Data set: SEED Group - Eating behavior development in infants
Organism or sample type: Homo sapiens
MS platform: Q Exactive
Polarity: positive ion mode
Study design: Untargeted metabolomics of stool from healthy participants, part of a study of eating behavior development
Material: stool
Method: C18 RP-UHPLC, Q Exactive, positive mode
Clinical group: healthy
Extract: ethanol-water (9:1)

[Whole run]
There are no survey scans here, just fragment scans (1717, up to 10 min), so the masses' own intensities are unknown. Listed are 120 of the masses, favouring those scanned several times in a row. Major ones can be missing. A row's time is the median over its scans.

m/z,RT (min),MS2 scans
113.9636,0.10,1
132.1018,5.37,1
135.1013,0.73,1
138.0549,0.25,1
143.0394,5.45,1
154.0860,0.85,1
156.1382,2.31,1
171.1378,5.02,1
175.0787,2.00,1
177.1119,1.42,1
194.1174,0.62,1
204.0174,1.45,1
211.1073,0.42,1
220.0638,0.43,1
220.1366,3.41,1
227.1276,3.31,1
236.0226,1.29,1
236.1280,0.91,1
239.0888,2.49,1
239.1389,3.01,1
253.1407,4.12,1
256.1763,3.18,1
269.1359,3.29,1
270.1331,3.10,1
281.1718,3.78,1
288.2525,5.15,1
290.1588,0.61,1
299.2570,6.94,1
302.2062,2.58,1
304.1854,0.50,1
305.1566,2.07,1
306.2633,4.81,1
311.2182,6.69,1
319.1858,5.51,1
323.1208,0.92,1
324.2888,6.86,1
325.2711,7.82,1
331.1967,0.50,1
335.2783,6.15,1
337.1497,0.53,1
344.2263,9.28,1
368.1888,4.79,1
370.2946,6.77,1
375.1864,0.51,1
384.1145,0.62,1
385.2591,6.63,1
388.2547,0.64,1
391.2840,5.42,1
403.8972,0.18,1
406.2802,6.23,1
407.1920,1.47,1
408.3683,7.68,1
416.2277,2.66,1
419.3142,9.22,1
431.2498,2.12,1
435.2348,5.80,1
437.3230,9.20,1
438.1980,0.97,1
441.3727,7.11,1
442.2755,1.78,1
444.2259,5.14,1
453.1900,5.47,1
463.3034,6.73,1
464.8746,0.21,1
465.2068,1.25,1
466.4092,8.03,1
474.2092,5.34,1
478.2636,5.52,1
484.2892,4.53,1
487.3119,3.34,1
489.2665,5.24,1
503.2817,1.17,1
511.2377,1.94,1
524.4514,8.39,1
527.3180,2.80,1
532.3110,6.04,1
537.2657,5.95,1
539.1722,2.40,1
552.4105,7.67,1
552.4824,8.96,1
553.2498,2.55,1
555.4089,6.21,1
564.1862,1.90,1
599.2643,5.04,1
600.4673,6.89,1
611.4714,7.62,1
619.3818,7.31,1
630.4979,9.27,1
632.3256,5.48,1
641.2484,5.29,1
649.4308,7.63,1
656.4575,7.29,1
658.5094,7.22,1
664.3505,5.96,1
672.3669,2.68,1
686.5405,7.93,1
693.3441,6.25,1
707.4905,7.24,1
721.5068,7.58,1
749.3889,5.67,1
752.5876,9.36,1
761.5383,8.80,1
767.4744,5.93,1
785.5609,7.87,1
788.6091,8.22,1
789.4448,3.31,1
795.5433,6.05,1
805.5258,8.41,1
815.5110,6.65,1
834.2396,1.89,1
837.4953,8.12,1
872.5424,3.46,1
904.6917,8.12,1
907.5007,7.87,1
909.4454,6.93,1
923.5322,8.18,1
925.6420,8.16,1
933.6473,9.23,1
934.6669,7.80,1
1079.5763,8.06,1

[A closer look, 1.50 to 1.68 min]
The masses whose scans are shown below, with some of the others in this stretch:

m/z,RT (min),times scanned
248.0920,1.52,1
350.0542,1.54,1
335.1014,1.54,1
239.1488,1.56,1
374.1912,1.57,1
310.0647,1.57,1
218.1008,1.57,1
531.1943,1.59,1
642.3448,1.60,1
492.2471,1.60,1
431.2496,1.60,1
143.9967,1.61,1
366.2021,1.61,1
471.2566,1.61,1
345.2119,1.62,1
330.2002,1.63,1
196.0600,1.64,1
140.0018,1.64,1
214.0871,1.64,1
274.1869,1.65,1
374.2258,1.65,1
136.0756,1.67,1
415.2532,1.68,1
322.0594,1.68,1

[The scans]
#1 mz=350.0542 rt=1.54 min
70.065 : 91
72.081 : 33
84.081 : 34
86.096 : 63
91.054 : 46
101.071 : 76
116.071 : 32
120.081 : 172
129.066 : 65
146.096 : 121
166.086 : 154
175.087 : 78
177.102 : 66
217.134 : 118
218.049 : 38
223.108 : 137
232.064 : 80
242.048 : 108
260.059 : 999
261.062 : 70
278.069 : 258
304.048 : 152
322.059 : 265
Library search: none. Tentative formulas, best first: C13H12N5O5S+ 0.22. Losses from the precursor: CO to 322.059, CH2O2 to 304.048. By mass alone: 146.096 C10H12N+, 129.066 C5H9N2O2+, 120.081 C8H10N+, 101.071 C4H9N2O+, 86.096 C5H12N+, 70.065 C4H8N+.

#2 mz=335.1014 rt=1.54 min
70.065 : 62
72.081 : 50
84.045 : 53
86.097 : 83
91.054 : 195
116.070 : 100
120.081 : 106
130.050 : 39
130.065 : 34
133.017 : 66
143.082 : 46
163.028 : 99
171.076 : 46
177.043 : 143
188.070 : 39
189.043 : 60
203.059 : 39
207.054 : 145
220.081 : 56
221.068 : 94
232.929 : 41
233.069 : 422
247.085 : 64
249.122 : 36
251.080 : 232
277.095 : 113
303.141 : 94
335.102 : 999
Reads as metal adduct ion. Confidence 0.61.

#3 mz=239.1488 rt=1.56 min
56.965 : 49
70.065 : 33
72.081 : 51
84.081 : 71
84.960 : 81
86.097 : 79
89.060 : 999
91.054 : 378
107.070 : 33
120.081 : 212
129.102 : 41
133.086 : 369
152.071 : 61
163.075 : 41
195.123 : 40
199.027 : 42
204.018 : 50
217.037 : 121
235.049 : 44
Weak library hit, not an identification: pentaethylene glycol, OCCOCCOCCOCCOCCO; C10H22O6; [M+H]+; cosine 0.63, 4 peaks. Tentative formulas, best first: C10H23O6+ 0.30. By mass alone: 152.071 C8H10NO2+, 120.081 C8H10N+, 89.060 C4H9O2+, 86.097 C5H12N+, 84.081 C5H10N+, 72.081 C4H10N+.

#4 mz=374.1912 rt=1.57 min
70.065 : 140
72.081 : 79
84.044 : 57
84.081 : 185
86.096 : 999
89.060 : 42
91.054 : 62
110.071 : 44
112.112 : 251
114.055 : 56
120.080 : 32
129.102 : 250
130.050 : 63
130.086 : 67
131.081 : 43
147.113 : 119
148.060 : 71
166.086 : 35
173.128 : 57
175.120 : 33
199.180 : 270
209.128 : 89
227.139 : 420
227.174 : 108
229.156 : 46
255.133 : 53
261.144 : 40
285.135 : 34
Ion C16H28N3O7+, likely [M+H]+ of C16H27N3O7; structure open. Confidence 0.97.
Assigned peaks: 261.144 C11H21N2O5+; 255.133 C12H19N2O4+; 229.156 C11H21N2O3+; 227.139 C11H19N2O3+; 209.128 C11H17N2O2+; 199.180 C11H23N2O+; 173.128 C8H17N2O2+; 148.060 C5H10NO4+; 147.113 C6H15N2O2+; 131.081 C5H11N2O2+; 130.086 C6H12NO2+; 130.050 C5H8NO3+; 129.102 C6H13N2O+; 114.055 C5H8NO2+; 112.112 C7H14N+; 110.071 C5H8N3+; 91.054 C7H7+; 89.060 C4H9O2+; 86.096 C5H12N+; 84.081 C5H10N+; 84.044 C4H6NO+; 72.081 C4H10N+; 70.065 C4H8N+

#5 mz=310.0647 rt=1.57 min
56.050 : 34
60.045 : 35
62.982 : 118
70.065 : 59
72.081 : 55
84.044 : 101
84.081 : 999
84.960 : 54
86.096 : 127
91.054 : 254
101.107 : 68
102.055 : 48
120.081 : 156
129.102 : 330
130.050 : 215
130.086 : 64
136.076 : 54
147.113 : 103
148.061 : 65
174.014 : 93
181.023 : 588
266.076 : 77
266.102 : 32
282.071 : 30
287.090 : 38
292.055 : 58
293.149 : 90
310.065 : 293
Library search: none. Tentative formulas, best first: C10H13N3NaO7+ 0.12. Losses from the precursor: C5H7NO3 to 181.023. By mass alone: 148.061 C5H10NO4+, 130.086 C6H12NO2+, 130.050 C5H8NO3+, 101.107 C5H13N2+, 91.054 C7H7+, 86.096 C5H12N+, 84.081 C5H10N+, 84.044 C4H6NO+, 72.081 C4H10N+, 70.065 C4H8N+.

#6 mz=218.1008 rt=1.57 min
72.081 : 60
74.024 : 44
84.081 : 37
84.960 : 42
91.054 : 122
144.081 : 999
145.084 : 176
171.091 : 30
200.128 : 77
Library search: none. Formula: undetermined. By mass alone: 144.081 C10H10N+, 91.054 C7H7+, 72.081 C4H10N+.

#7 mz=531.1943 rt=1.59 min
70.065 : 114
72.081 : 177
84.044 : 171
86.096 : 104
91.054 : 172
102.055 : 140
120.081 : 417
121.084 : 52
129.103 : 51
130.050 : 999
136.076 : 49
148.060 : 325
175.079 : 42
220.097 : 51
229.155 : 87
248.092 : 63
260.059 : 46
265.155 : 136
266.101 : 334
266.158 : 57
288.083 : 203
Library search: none. Formula: undetermined. By mass alone: 130.050 C5H8NO3+, 129.103 C6H13N2O+, 120.081 C8H10N+, 102.055 C4H8NO2+, 91.054 C7H7+, 86.096 C5H12N+, 84.044 C4H6NO+, 72.081 C4H10N+, 70.065 C4H8N+.

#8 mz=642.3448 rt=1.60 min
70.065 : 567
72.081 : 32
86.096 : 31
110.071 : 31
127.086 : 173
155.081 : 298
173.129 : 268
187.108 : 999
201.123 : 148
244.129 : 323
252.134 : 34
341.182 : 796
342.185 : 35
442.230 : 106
Ion C28H48N7O10+, likely [M+H]+ of C28H47N7O10; structure open. Confidence 0.88. Class: Polypeptides.
Assigned peaks: 442.230 C19H32N5O7+; 244.129 C10H18N3O4+; 201.123 C9H17N2O3+; 187.108 C8H15N2O3+; 173.129 C8H17N2O2+; 155.081 C7H11N2O2+; 127.086 C6H11N2O+; 70.065 C4H8N+
Possible structures for C28H47N7O10 [M+H]+ (probability): CC(NC(=O)C1CCCN1C(=O)CNC(=O)C1CCCN1C(=O)C(NC(=O)C(NC(=O)C(N)C(C)O)C(C)C)C(C)O)C(=O)O (in silico), p=0.14; other, p=0.86

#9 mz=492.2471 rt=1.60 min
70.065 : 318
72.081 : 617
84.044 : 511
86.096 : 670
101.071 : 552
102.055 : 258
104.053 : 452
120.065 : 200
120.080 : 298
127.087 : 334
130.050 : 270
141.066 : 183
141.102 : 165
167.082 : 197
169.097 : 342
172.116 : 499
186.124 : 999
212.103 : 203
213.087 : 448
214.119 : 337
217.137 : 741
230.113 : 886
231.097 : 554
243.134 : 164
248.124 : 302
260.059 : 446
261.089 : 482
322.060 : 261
Tentative composition C20H38N5O7S+. Confidence 0.51.
Assigned peaks: 248.124 C9H18N3O5+; 243.134 C11H19N2O4+; 231.097 C9H15N2O5+; 230.113 C9H16N3O4+; 217.137 C10H21N2OS+; 214.119 C9H16N3O3+; 213.087 C9H13N2O4+; 212.103 C9H14N3O3+; 186.124 C8H16N3O2+; 172.116 C9H18NS+; 169.097 C8H13N2O2+; 167.082 C8H11N2O2+; 141.102 C7H13N2O+; 141.066 C6H9N2O2+; 130.050 C5H8NO3+; 127.087 C6H11N2O+; 120.080 C8H10N+; 120.065 C4H10NO3+; 104.053 C4H10NS+; 102.055 C4H8NO2+; 101.071 C4H9N2O+; 86.096 C5H12N+; 84.044 C4H6NO+; 72.081 C4H10N+; 70.065 C4H8N+

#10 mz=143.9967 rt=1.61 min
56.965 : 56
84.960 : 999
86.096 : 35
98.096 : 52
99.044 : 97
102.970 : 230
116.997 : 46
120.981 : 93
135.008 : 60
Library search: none. Formula: undetermined.

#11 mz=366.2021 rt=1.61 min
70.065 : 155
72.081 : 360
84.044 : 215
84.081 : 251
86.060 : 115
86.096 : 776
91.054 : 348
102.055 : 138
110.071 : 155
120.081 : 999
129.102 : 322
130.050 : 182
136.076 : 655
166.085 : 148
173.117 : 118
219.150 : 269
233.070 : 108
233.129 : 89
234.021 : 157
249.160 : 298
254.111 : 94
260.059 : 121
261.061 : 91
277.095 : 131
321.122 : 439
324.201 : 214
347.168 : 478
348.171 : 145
Ion C18H28N3O5+, likely [M+H]+ of C18H27N3O5; structure open. Confidence 0.78.
Assigned peaks: 277.095 C14H15NO5+•; 249.160 C14H21N2O2+; 233.129 C13H17N2O2+; 219.150 C13H19N2O+; 173.117 C9H17O3+; 166.085 C9H12NO2+; 136.076 C8H10NO+; 130.050 C5H8NO3+; 129.102 C6H13N2O+; 120.081 C8H10N+; 110.071 C5H8N3+; 102.055 C4H8NO2+; 91.054 C7H7+; 86.096 C5H12N+; 86.060 C4H8NO+; 84.081 C5H10N+; 84.044 C4H6NO+; 72.081 C4H10N+; 70.065 C4H8N+
Possible structures for C18H27N3O5 [M+H]+ (probability): Leu-Ser-Phe, CC(C)CC(N)C(=O)NC(CO)C(=O)NC(Cc1ccccc1)C(=O)O, p=0.14; Tyr-Leu-Ala, CC(C)CC(NC(=O)C(N)Cc1ccc(O)cc1)C(=O)NC(C)C(=O)O, p=0.09; Ser-Leu-Phe, CC(C)CC(NC(=O)C(N)CO)C(=O)NC(Cc1ccccc1)C(=O)O, p=0.08; Tyr-Ile-Ala, CCC(C)C(NC(=O)C(N)Cc1ccc(O)cc1)C(=O)NC(C)C(=O)O, p=0.05; Leu-Tyr-Ala, CC(C)CC(N)C(=O)NC(Cc1ccc(O)cc1)C(=O)NC(C)C(=O)O, p=0.04; other, p=0.60

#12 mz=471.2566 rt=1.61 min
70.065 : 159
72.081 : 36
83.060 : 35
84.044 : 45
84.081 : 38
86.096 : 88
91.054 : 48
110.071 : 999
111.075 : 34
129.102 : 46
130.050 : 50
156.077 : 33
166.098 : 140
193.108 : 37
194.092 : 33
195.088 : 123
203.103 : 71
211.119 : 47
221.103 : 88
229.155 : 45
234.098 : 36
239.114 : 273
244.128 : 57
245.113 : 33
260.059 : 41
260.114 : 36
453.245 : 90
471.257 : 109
Ion C20H35N6O7+, likely [M+H]+ of C20H34N6O7; structure open. Confidence 0.97. Class: Polypeptides.
Assigned peaks: 471.257 C20H35N6O7+ precursor; 453.245 C20H33N6O6+; 239.114 C10H15N4O3+; 229.155 C11H21N2O3+; 221.103 C10H13N4O2+; 211.119 C9H15N4O2+; 203.103 C8H15N2O4+; 195.088 C8H11N4O2+; 166.098 C8H12N3O+; 130.050 C5H8NO3+; 129.102 C6H13N2O+; 110.071 C5H8N3+; 91.054 C7H7+; 86.096 C5H12N+; 84.044 C4H6NO+; 70.065 C4H8N+

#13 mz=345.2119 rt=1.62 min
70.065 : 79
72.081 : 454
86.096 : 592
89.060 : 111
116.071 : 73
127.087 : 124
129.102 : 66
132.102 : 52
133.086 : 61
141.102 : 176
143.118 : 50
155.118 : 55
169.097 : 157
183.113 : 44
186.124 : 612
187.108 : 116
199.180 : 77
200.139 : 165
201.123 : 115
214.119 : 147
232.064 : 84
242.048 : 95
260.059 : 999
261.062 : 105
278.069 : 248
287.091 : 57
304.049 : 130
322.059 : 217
Ion C15H29N4O5+, likely [M+H]+ of C15H28N4O5; structure open. Confidence 0.90.
Assigned peaks: 214.119 C9H16N3O3+; 201.123 C9H17N2O3+; 200.139 C9H18N3O2+; 199.180 C11H23N2O+; 187.108 C8H15N2O3+; 186.124 C8H16N3O2+; 183.113 C9H15N2O2+; 169.097 C8H13N2O2+; 155.118 C8H15N2O+; 143.118 C7H15N2O+; 141.102 C7H13N2O+; 132.102 C6H14NO2+; 129.102 C6H13N2O+; 127.087 C6H11N2O+; 116.071 C5H10NO2+; 89.060 C4H9O2+; 86.096 C5H12N+; 72.081 C4H10N+; 70.065 C4H8N+

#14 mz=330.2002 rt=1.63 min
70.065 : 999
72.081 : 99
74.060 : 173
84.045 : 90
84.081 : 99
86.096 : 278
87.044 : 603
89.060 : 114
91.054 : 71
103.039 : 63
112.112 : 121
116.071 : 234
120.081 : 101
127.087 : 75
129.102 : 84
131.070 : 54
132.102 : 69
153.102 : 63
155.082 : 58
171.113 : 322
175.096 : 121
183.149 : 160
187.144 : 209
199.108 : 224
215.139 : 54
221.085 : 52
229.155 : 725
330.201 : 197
Ion C15H28N3O5+, likely [M+H]+ of C15H27N3O5; structure open. Confidence 0.94. Class: Carboxylic acids and derivatives.
Assigned peaks: 330.201 C15H28N3O5+ precursor; 229.155 C11H21N2O3+; 215.139 C10H19N2O3+; 199.108 C9H15N2O3+; 187.144 C9H19N2O2+; 183.149 C10H19N2O+; 175.096 C8H15O4+; 171.113 C8H15N2O2+; 155.082 C7H11N2O2+; 153.102 C8H13N2O+; 132.102 C6H14NO2+; 131.070 C6H11O3+; 129.102 C6H13N2O+; 127.087 C6H11N2O+; 120.081 C8H10N+; 116.071 C5H10NO2+; 112.112 C7H14N+; 103.039 C4H7O3+; 91.054 C7H7+; 89.060 C4H9O2+; 87.044 C4H7O2+; 86.096 C5H12N+; 84.081 C5H10N+; 84.045 C4H6NO+; 74.060 C3H8NO+; 72.081 C4H10N+; 70.065 C4H8N+
Possible structures for C15H27N3O5 [M+H]+ (probability): Thr-Pro-Ile, CCC(C)C(NC(=O)C1CCCN1C(=O)C(N)C(C)O)C(=O)O, p=0.27; Thr-Pro-Leu, CC(C)CC(NC(=O)C1CCCN1C(=O)C(N)C(C)O)C(=O)O, p=0.15; other, p=0.58

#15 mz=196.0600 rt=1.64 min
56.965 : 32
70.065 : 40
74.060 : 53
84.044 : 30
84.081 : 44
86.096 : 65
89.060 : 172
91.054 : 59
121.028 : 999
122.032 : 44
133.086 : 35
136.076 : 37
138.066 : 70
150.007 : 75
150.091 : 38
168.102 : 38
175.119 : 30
The ion is C9H10NO4+. Confidence 1.00.
Assigned peaks: 121.028 C7H5O2+; 91.054 C7H7+

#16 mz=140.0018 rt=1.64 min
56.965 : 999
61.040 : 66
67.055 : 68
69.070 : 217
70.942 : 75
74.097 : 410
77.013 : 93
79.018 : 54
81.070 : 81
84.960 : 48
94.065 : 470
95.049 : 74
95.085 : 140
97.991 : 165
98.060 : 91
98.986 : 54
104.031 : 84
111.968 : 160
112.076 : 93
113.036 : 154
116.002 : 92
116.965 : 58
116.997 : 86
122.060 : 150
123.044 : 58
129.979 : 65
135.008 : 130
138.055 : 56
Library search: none. Formula: undetermined. Losses from the precursor: C2H2O to 97.991. By mass alone: 79.018 C5H3O+.

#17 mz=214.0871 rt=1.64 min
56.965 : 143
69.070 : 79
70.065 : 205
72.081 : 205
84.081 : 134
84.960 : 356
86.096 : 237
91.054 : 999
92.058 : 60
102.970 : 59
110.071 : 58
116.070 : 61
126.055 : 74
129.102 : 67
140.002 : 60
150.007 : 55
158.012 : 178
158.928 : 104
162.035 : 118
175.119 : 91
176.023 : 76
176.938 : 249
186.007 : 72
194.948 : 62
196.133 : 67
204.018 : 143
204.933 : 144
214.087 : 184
Tentative composition C13H12NO2+. This scan alone may not settle the call.

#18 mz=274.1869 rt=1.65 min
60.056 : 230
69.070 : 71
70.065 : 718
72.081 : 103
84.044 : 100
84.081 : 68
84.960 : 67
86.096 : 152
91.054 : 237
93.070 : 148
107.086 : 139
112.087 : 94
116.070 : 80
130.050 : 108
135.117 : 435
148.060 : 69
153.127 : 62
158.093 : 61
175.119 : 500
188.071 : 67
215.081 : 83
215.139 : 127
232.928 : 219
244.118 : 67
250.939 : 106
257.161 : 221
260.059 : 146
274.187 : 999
Ion C11H24N5O3+, likely [M+H]+ of C11H23N5O3; structure open. Confidence 0.98. Class: Carboxylic acids and derivatives.
Assigned peaks: 274.187 C11H24N5O3+ precursor; 257.161 C11H21N4O3+; 215.139 C10H19N2O3+; 175.119 C6H15N4O2+; 158.093 C6H12N3O2+; 130.050 C5H8NO3+; 116.070 C5H10NO2+; 112.087 C5H10N3+; 107.086 C8H11+; 93.070 C7H9+; 91.054 C7H7+; 86.096 C5H12N+; 84.081 C5H10N+; 84.044 C4H6NO+; 72.081 C4H10N+; 70.065 C4H8N+; 69.070 C5H9+
Possible structures for C11H23N5O3 [M+H]+ (probability): Arg-Val, CC(C)C(NC(=O)C(N)CCCNC(=N)N)C(=O)O, p=0.15; other, p=0.85

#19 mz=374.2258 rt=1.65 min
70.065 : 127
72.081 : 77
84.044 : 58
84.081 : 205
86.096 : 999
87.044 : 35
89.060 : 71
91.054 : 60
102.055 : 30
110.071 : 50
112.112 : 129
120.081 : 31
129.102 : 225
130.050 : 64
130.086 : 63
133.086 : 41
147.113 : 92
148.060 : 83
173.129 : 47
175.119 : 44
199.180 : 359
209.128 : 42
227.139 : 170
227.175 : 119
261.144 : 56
[M+H]+ of C17H31N3O6; a weak lead is Ile-Ile-Glu, CCC(C)C(N)C(=O)NC(C(=O)NC(CCC(=O)O)C(=O)O)C(C)CC or something close to it. Confidence 0.51.
Assigned peaks: 261.144 C11H21N2O5+; 227.175 C12H23N2O2+; 227.139 C11H19N2O3+; 209.128 C11H17N2O2+; 199.180 C11H23N2O+; 173.129 C8H17N2O2+; 148.060 C5H10NO4+; 147.113 C6H15N2O2+; 130.086 C6H12NO2+; 130.050 C5H8NO3+; 129.102 C6H13N2O+; 112.112 C7H14N+; 110.071 C5H8N3+; 91.054 C7H7+; 89.060 C4H9O2+; 86.096 C5H12N+; 84.081 C5H10N+; 84.044 C4H6NO+; 72.081 C4H10N+; 70.065 C4H8N+
Possible structures for C17H31N3O6 [M+H]+ (probability): Ile-Ile-Glu, CCC(C)C(N)C(=O)NC(C(=O)NC(CCC(=O)O)C(=O)O)C(C)CC, p=0.16; Leu-Leu-Glu, CC(C)CC(N)C(=O)NC(CC(C)C)C(=O)NC(CCC(=O)O)C(=O)O, p=0.10; Ile-Leu-Glu, CCC(C)C(N)C(=O)NC(CC(C)C)C(=O)NC(CCC(=O)O)C(=O)O, p=0.07; Leu-Ile-Glu, CCC(C)C(NC(=O)C(N)CC(C)C)C(=O)NC(CCC(=O)O)C(=O)O, p=0.05; other, p=0.62

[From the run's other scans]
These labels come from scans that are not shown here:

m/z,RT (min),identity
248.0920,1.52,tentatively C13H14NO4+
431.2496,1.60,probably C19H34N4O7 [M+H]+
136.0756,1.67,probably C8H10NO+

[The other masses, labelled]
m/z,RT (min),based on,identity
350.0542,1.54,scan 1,unassigned
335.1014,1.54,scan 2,probably a metal adduct ion
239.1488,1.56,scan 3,unassigned
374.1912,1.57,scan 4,probably C16H27N3O7 [M+H]+
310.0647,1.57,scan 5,unassigned
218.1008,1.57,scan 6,unassigned
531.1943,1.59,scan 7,unassigned
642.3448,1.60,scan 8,probably C28H47N7O10 [M+H]+
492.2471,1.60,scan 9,tentatively C20H38N5O7S+
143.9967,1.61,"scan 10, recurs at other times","unassigned (perhaps background, or a peak's tail)"
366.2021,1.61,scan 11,probably C18H27N3O5 [M+H]+
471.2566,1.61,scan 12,probably C20H34N6O7 [M+H]+
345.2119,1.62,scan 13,probably C15H28N4O5 [M+H]+
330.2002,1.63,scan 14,probably C15H27N3O5 [M+H]+
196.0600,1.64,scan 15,C9H10NO4+
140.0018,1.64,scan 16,unassigned
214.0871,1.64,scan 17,tentatively C13H12NO2+
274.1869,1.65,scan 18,probably C11H23N5O3 [M+H]+
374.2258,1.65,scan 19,"tentatively Ile-Ile-Glu or an isomer, C17H31N3O6 [M+H]+"
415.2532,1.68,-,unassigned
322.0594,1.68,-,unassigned